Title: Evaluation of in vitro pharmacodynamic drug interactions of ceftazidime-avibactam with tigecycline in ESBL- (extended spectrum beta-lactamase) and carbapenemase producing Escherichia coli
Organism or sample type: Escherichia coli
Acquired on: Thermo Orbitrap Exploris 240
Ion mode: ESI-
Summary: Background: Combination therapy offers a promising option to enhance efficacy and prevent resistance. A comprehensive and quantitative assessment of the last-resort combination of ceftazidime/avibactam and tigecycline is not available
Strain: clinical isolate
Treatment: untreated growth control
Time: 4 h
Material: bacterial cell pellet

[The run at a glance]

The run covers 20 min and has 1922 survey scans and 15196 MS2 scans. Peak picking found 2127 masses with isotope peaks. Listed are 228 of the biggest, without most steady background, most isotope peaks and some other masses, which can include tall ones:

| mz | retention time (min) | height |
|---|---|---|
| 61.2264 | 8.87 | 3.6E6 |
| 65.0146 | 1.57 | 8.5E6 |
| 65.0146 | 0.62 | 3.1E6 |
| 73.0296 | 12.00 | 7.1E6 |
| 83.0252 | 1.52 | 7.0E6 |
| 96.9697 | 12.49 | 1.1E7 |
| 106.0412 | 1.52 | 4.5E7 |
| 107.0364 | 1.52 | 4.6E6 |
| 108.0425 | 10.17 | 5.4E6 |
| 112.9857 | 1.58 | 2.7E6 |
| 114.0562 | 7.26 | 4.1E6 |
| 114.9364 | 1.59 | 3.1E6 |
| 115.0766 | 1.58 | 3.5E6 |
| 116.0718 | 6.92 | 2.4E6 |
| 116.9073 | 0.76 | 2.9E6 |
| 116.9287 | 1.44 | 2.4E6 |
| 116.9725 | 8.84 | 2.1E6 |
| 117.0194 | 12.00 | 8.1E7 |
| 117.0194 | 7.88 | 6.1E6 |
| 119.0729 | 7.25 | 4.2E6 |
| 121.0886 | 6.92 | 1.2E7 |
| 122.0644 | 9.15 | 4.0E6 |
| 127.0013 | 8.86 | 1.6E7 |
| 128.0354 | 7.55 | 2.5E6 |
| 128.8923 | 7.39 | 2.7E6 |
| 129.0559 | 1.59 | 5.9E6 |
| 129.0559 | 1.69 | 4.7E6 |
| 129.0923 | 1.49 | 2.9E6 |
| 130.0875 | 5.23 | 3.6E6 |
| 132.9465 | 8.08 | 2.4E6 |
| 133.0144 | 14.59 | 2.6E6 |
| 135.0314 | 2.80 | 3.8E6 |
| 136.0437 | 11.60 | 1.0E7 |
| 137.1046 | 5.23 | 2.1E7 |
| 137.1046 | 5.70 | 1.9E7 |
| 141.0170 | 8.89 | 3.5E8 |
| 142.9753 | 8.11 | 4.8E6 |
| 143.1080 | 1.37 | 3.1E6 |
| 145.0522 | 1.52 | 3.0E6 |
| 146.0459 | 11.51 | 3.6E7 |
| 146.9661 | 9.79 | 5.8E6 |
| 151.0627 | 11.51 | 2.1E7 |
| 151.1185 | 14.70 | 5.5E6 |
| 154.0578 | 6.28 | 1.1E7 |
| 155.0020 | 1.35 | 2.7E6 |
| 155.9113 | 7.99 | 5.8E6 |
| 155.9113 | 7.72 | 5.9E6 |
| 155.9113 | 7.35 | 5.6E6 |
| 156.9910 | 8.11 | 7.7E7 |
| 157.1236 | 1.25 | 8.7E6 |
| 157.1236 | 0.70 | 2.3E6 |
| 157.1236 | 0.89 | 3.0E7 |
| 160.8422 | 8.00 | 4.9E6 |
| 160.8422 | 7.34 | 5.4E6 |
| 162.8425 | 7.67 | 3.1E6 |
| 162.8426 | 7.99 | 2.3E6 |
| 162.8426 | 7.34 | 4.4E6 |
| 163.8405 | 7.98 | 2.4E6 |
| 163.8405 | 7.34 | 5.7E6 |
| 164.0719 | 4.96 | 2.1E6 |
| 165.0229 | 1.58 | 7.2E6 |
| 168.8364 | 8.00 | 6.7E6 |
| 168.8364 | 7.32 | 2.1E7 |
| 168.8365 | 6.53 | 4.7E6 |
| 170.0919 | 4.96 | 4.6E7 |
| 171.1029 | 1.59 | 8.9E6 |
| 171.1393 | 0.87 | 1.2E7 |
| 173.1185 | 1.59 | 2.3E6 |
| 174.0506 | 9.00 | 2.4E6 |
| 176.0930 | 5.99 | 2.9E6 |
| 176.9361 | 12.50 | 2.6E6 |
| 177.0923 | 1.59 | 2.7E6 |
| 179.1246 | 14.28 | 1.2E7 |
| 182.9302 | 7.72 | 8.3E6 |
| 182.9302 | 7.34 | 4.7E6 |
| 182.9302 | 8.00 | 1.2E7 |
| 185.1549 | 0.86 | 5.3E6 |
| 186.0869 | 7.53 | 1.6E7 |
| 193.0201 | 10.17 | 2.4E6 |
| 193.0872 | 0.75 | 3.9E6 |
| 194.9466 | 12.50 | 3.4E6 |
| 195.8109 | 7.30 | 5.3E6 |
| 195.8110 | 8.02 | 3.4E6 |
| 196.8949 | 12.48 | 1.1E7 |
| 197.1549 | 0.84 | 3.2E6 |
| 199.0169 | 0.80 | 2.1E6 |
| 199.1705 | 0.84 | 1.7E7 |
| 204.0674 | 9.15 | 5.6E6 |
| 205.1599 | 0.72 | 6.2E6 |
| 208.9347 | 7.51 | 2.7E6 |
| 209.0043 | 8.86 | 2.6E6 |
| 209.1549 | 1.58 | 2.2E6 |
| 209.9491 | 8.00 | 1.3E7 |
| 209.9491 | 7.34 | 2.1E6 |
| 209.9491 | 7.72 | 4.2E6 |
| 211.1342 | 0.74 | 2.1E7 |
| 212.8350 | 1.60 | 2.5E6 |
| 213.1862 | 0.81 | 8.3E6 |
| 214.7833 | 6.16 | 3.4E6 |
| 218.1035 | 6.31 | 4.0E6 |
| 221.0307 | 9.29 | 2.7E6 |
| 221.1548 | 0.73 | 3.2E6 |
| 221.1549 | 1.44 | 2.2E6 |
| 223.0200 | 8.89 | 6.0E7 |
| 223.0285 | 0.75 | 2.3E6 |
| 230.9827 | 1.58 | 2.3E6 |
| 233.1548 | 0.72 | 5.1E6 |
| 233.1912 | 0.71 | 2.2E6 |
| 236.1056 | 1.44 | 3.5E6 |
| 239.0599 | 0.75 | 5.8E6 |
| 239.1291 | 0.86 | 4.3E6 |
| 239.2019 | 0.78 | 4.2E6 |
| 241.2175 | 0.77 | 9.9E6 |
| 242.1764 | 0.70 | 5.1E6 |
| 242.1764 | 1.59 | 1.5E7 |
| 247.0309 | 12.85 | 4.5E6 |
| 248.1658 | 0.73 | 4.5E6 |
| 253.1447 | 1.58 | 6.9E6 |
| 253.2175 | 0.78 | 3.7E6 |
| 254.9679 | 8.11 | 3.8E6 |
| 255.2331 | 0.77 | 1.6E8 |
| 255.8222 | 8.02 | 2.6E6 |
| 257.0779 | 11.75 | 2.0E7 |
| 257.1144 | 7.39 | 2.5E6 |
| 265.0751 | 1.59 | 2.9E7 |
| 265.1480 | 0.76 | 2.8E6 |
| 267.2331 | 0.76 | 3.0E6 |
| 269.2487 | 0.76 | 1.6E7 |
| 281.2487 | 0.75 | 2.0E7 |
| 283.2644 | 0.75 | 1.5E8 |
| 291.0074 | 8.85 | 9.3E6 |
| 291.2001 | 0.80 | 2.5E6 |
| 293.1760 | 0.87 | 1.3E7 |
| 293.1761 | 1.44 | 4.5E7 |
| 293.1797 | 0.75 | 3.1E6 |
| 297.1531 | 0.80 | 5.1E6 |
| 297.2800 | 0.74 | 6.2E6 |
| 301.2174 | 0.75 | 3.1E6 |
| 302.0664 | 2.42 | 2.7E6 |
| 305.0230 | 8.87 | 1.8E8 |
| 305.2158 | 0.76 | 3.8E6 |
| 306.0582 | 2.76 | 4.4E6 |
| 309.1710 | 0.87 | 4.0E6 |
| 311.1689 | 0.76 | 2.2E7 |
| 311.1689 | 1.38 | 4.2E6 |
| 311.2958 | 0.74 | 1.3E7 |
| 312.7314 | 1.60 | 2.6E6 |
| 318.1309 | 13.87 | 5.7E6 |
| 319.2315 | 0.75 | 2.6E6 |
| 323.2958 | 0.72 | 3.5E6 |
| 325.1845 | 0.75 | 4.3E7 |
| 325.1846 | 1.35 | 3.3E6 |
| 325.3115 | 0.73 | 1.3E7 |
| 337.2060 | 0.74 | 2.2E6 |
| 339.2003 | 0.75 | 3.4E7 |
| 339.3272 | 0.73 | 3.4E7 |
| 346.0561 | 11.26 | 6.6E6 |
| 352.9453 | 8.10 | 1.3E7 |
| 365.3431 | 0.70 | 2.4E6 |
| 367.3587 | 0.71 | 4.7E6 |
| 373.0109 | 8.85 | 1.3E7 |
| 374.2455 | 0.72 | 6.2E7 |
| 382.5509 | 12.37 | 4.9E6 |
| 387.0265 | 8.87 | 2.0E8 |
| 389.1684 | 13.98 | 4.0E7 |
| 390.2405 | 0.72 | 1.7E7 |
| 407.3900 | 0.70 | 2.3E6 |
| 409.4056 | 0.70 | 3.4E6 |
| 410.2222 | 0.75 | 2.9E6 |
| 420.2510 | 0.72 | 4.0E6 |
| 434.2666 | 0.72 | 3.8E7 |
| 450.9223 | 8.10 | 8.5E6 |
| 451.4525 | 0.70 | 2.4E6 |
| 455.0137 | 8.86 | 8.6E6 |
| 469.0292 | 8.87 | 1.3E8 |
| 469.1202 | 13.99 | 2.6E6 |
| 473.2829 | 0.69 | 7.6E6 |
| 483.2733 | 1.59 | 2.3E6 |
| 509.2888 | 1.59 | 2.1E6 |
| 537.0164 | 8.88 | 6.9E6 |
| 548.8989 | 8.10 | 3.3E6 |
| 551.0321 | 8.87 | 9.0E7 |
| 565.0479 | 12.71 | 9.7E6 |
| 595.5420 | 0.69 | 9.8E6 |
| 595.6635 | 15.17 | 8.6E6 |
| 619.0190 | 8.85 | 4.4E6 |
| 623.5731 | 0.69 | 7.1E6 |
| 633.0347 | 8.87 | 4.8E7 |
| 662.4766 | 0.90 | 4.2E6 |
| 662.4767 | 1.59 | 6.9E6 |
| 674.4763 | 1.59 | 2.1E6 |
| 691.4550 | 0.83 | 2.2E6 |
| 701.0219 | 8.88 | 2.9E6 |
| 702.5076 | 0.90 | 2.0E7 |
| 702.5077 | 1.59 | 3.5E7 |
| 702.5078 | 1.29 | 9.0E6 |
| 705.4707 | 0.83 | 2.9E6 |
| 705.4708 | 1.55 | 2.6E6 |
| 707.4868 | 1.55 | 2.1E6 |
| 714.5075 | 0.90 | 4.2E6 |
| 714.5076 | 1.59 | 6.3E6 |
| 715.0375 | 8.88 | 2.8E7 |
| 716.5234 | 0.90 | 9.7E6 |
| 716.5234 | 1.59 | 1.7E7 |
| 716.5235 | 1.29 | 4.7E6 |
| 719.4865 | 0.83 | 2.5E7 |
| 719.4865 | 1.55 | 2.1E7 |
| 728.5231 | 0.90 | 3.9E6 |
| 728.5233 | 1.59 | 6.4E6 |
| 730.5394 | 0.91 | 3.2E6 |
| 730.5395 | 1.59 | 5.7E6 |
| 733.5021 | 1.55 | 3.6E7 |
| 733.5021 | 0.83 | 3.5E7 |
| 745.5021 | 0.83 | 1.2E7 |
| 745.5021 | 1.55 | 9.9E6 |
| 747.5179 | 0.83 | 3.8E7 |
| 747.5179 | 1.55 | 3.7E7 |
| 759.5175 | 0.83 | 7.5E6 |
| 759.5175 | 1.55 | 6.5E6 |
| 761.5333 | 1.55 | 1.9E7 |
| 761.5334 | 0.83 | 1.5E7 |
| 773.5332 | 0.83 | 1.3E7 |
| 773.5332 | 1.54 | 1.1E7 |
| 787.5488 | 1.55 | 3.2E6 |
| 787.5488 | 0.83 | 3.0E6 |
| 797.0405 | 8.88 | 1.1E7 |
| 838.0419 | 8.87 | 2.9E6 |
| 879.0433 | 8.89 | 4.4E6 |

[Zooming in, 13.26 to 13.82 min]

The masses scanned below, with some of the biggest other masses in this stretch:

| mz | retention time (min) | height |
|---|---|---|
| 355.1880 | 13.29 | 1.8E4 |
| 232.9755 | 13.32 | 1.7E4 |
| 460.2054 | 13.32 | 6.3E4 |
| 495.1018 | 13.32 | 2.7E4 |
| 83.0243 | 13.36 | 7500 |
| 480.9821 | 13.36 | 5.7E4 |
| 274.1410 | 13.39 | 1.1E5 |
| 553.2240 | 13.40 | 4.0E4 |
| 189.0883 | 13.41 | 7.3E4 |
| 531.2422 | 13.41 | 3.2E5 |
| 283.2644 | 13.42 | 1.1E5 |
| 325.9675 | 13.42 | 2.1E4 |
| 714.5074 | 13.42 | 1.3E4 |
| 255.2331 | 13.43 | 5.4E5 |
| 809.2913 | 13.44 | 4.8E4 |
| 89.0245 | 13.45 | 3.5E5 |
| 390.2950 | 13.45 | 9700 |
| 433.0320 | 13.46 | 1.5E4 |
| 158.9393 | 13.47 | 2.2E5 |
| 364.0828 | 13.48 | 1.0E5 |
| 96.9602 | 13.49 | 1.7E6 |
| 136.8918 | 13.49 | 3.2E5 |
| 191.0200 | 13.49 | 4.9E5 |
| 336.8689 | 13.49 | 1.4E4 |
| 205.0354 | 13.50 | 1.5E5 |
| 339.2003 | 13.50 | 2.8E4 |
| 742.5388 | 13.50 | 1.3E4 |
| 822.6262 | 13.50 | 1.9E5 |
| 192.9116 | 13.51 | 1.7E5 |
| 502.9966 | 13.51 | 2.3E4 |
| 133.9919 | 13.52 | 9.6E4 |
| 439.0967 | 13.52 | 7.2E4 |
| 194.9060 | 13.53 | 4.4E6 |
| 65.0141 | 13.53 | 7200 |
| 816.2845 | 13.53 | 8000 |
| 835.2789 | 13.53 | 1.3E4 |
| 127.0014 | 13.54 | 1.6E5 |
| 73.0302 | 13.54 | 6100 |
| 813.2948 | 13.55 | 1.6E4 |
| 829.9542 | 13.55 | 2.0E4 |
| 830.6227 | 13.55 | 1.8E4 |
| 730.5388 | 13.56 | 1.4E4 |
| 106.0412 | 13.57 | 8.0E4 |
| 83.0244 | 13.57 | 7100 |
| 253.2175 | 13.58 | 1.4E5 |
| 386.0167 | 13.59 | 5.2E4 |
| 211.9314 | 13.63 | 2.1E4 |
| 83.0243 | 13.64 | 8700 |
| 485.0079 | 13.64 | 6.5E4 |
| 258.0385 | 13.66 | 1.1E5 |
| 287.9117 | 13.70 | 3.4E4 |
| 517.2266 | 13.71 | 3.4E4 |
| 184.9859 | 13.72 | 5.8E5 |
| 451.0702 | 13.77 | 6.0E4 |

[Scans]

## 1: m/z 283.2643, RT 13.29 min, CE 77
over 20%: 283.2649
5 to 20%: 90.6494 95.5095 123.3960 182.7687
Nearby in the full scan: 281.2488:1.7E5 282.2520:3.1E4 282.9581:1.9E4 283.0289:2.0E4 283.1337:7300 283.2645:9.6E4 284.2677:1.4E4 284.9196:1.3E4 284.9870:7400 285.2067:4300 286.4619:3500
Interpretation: Ion formula C18H35O2-; adduct and structure open. This scan alone may not settle the call.

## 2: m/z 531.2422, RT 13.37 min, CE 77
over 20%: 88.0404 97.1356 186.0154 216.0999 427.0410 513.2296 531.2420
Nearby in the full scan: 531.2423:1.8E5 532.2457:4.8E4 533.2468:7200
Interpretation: Likely formula C21H36N6O10 ([M-H]-, ion C21H35N6O10-). Class: Carboxylic acids and derivatives. This scan alone may not settle the call.
Possible structures for C21H36N6O10 [M-H]- (probability): CC(N)C(=O)NC(CCC(=O)NC(CCCC(N)C(=O)O)C(=O)NC(C)C(=O)NC(C)C(=O)O)C(=O)O, p=15%; other, p=85%

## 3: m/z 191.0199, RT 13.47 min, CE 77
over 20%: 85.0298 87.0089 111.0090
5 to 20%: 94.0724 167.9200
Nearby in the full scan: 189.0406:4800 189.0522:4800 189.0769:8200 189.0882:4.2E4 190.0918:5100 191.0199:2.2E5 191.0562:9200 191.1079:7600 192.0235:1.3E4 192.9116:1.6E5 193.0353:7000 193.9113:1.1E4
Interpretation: Fragment formulas: 111.0090 C5H3O3-, 87.0089 C3H3O3-, 85.0298 C4H5O2-. Tentatively Citric acid, O=C(O)CC(O)(CC(=O)O)C(=O)O or a related isomer (C6H8O7, [M-H]-).
Possible structures for C6H8O7 [M-H]- (probability): Citric acid, O=C(O)CC(O)(CC(=O)O)C(=O)O, p=48%; 2-(dioxiran-3-ylmethyl)-2-hydroxybutanedioic acid, O=C(O)CC(O)(CC1OO1)C(=O)O, p=12%; Glucaro-1,4-lactone, O=C1OC(C(O)C(=O)O)C(O)C1O, p=3%; other, p=37%

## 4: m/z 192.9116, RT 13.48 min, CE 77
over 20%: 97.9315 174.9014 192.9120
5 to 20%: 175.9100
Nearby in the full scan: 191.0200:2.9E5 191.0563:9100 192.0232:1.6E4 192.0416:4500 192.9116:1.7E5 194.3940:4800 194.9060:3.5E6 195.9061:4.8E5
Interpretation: Likely inorganic or metal-containing ion. This scan alone may not settle the call.

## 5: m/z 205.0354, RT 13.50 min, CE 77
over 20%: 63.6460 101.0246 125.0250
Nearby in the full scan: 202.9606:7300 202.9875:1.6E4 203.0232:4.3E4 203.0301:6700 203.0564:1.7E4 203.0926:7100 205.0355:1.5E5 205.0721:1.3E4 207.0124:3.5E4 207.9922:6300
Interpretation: Assigned product ions: 125.0250 C6H5O3-, 101.0246 C4H5O3-. Likely formula C7H10O7 ([M-H]-, ion C7H9O7-).
Possible structures for C7H10O7 [M-H]- (probability): 3-(carboxymethyl)-3-hydroxypentanedioic acid, O=C(O)CC(O)(CC(=O)O)CC(=O)O, p=15%; Homocitric acid, O=C(O)CCC(O)(CC(=O)O)C(=O)O, p=15%; 2-methylcitrate, CC(C(=O)O)C(O)(CC(=O)O)C(=O)O, p=5%; other, p=65%

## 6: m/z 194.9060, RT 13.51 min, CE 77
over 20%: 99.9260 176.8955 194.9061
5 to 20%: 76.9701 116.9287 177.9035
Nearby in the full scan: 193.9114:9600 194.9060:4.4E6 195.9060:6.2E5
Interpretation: Likely inorganic or metal-containing ion.

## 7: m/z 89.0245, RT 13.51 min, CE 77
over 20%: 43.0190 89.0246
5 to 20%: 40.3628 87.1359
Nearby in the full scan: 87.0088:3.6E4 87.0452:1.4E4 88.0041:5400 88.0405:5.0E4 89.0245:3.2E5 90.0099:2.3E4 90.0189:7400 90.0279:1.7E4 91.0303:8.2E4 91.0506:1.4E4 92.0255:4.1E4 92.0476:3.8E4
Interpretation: Mass differences fit CH2O2 to 43.0190. Ion formula C3H5O3-; adduct and structure open. This scan alone may not settle the call.

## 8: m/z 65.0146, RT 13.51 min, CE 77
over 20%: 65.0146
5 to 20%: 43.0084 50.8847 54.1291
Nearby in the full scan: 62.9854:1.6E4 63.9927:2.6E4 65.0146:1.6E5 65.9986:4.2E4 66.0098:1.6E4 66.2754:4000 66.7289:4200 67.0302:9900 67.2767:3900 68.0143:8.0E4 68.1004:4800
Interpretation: Ion formula C3HN2-; adduct and structure open. This scan alone may not settle the call.

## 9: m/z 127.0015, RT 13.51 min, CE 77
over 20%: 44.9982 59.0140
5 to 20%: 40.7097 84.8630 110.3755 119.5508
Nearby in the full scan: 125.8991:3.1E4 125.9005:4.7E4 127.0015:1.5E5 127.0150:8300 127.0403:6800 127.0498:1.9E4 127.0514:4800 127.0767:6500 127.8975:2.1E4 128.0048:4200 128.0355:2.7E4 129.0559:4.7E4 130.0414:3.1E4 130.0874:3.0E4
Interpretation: Reads as salt cluster ion (C3H4O4Na-).

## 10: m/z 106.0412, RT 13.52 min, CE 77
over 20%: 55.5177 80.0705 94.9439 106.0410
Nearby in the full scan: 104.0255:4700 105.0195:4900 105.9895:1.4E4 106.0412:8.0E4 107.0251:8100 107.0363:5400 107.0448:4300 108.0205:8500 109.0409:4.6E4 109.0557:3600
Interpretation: Ion formula C5H4N3-; adduct and structure open. This scan alone may not settle the call. Some main peaks are unassigned, so the spectrum may be mixed.

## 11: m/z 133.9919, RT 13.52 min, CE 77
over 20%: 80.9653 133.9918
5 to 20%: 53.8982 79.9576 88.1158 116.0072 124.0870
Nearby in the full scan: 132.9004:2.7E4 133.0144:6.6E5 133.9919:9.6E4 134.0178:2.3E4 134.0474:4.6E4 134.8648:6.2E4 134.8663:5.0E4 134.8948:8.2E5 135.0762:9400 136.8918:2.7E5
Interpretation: [M-H]- of C3H5NO3S; best candidate, uncertain: 2-cyanoethanesulfonic acid, N#CCCS(=O)(=O)O.
Possible structures for C3H5NO3S [M-H]- (probability): 2-cyanoethanesulfonic acid, N#CCCS(=O)(=O)O, p=50%; other, p=50%

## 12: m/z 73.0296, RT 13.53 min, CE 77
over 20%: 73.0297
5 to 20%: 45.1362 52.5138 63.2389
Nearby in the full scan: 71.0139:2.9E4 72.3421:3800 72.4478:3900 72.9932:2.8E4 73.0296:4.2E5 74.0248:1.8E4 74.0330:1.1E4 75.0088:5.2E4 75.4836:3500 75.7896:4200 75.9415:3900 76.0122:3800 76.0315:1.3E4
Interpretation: Tentative composition C3H5O2-. This scan alone may not settle the call.

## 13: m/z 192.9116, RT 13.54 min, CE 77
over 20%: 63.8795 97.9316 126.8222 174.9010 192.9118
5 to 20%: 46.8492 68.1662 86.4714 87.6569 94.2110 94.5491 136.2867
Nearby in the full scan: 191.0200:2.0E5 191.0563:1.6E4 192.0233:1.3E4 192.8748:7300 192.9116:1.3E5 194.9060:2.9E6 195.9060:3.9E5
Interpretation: Likely inorganic or metal-containing ion. This scan alone may not settle the call.

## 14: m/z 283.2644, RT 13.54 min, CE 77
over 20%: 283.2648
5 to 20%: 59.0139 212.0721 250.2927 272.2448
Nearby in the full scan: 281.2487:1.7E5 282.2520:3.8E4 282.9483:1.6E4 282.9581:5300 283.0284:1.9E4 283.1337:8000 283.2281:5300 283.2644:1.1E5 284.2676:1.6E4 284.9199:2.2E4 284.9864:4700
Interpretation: Ion formula C18H35O2-; adduct and structure open.

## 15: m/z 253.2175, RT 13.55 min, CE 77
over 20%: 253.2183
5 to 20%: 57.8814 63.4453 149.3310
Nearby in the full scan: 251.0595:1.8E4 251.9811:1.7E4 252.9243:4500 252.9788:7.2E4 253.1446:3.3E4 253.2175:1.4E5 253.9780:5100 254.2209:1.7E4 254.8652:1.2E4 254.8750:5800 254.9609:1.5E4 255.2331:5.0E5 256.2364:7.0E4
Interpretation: Ion formula C16H29O2-; adduct and structure open. This scan alone may not settle the call.

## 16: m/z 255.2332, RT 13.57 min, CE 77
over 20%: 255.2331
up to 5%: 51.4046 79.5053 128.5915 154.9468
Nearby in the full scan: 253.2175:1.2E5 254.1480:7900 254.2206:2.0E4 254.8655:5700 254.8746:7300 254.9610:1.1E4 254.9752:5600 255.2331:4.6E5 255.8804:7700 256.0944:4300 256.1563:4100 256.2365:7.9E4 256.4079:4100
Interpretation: Ion formula C16H31O2-; adduct and structure open. This scan alone may not settle the call.

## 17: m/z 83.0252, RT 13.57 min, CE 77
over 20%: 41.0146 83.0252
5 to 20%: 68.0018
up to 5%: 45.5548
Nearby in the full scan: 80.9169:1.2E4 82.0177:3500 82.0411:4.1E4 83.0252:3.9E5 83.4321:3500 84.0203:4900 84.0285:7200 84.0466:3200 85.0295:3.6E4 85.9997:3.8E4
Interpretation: Mass differences fit C2H2O to 41.0146. Likely formula C3H4N2O ([M-H]-, ion C3H3N2O-).
Possible structures for C3H4N2O [M-H]- (probability): N-cyanoacetamide, CC(=O)NC#N, p=39%; other, p=61%

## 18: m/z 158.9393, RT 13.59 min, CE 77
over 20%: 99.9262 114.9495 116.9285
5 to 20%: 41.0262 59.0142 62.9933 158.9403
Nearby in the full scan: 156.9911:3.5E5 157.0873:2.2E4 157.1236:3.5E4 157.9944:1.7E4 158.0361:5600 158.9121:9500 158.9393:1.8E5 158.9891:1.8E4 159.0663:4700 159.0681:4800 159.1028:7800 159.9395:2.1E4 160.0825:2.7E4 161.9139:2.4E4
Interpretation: Likely inorganic or metal-containing ion.

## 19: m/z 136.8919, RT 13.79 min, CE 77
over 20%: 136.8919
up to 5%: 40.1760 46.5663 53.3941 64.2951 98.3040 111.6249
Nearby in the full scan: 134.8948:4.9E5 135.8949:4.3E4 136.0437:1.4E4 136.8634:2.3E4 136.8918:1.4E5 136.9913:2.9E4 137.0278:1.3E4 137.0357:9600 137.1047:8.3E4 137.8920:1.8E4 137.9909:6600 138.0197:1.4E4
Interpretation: Likely inorganic or metal-containing ion. This scan alone may not settle the call. The spectrum may be mixed.

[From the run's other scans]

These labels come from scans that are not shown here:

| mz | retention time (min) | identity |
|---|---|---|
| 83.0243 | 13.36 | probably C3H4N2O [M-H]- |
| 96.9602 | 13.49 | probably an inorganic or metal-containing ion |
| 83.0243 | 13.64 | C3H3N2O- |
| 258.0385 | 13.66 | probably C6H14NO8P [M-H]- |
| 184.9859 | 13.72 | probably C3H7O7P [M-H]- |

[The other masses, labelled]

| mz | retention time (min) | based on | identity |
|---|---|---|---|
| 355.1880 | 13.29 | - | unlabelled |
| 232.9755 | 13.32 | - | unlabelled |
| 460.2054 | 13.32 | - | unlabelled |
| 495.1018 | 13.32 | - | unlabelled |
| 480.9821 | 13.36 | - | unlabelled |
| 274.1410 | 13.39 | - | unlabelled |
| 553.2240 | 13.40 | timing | probably [M+Na-2H]- of the molecule that gives 531.2422 (C21H36N6O10) |
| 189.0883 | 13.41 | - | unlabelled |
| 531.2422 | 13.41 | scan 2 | probably C21H36N6O10 [M-H]- |
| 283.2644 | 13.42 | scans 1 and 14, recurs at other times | probably C18H35O2- (perhaps background, or a peak's tail) |
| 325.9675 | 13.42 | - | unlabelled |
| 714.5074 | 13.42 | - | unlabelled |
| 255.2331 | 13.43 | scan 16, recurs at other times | probably C16H31O2- (perhaps background, or a peak's tail) |
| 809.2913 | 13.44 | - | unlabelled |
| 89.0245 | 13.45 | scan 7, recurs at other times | probably C3H5O3- (perhaps background, or a peak's tail) |
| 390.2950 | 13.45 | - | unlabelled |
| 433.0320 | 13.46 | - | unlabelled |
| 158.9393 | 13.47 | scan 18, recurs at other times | probably an inorganic or metal-containing ion (perhaps background, or a peak's tail) |
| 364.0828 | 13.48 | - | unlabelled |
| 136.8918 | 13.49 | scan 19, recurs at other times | probably an inorganic or metal-containing ion (perhaps background, or a peak's tail) |
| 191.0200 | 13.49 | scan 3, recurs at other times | tentatively Citric acid or an isomer, C6H8O7 [M-H]- (perhaps background, or a peak's tail) |
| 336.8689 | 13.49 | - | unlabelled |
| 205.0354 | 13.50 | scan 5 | probably C7H10O7 [M-H]- |
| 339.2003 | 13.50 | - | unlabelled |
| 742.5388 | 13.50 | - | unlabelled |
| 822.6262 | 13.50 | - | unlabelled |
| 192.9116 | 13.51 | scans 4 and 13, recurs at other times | probably an inorganic or metal-containing ion (perhaps background, or a peak's tail) |
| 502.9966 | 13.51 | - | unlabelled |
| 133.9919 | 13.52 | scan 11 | tentatively 2-cyanoethanesulfonic acid, C3H5NO3S [M-H]- |
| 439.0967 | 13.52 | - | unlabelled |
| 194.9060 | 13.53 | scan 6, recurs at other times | probably an inorganic or metal-containing ion (perhaps background, or a peak's tail) |
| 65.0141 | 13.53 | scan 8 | probably C3HN2- |
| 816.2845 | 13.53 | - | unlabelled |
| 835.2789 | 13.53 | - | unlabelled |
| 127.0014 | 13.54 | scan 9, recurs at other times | probably a salt cluster ion (perhaps background, or a peak's tail) |
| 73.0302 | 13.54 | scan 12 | tentatively C3H5O2- |
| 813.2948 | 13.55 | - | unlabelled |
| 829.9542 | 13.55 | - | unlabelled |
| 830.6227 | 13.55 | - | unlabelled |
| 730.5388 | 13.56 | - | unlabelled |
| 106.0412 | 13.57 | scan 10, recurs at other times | probably C5H4N3- (the spectrum may be mixed) (perhaps background, or a peak's tail) |
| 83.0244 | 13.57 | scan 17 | probably C3H4N2O [M-H]- |
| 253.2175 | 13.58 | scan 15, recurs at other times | probably C16H29O2- (perhaps background, or a peak's tail) |
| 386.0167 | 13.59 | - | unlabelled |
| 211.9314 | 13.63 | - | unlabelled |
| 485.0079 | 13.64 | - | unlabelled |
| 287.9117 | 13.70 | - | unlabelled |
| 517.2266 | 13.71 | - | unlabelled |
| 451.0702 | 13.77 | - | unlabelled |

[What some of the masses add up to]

- At 13.41 min, 2 masses probably come from one molecule, C21H36N6O10: 531.2422 [M-H]- and 553.2240 [M+Na-2H]-.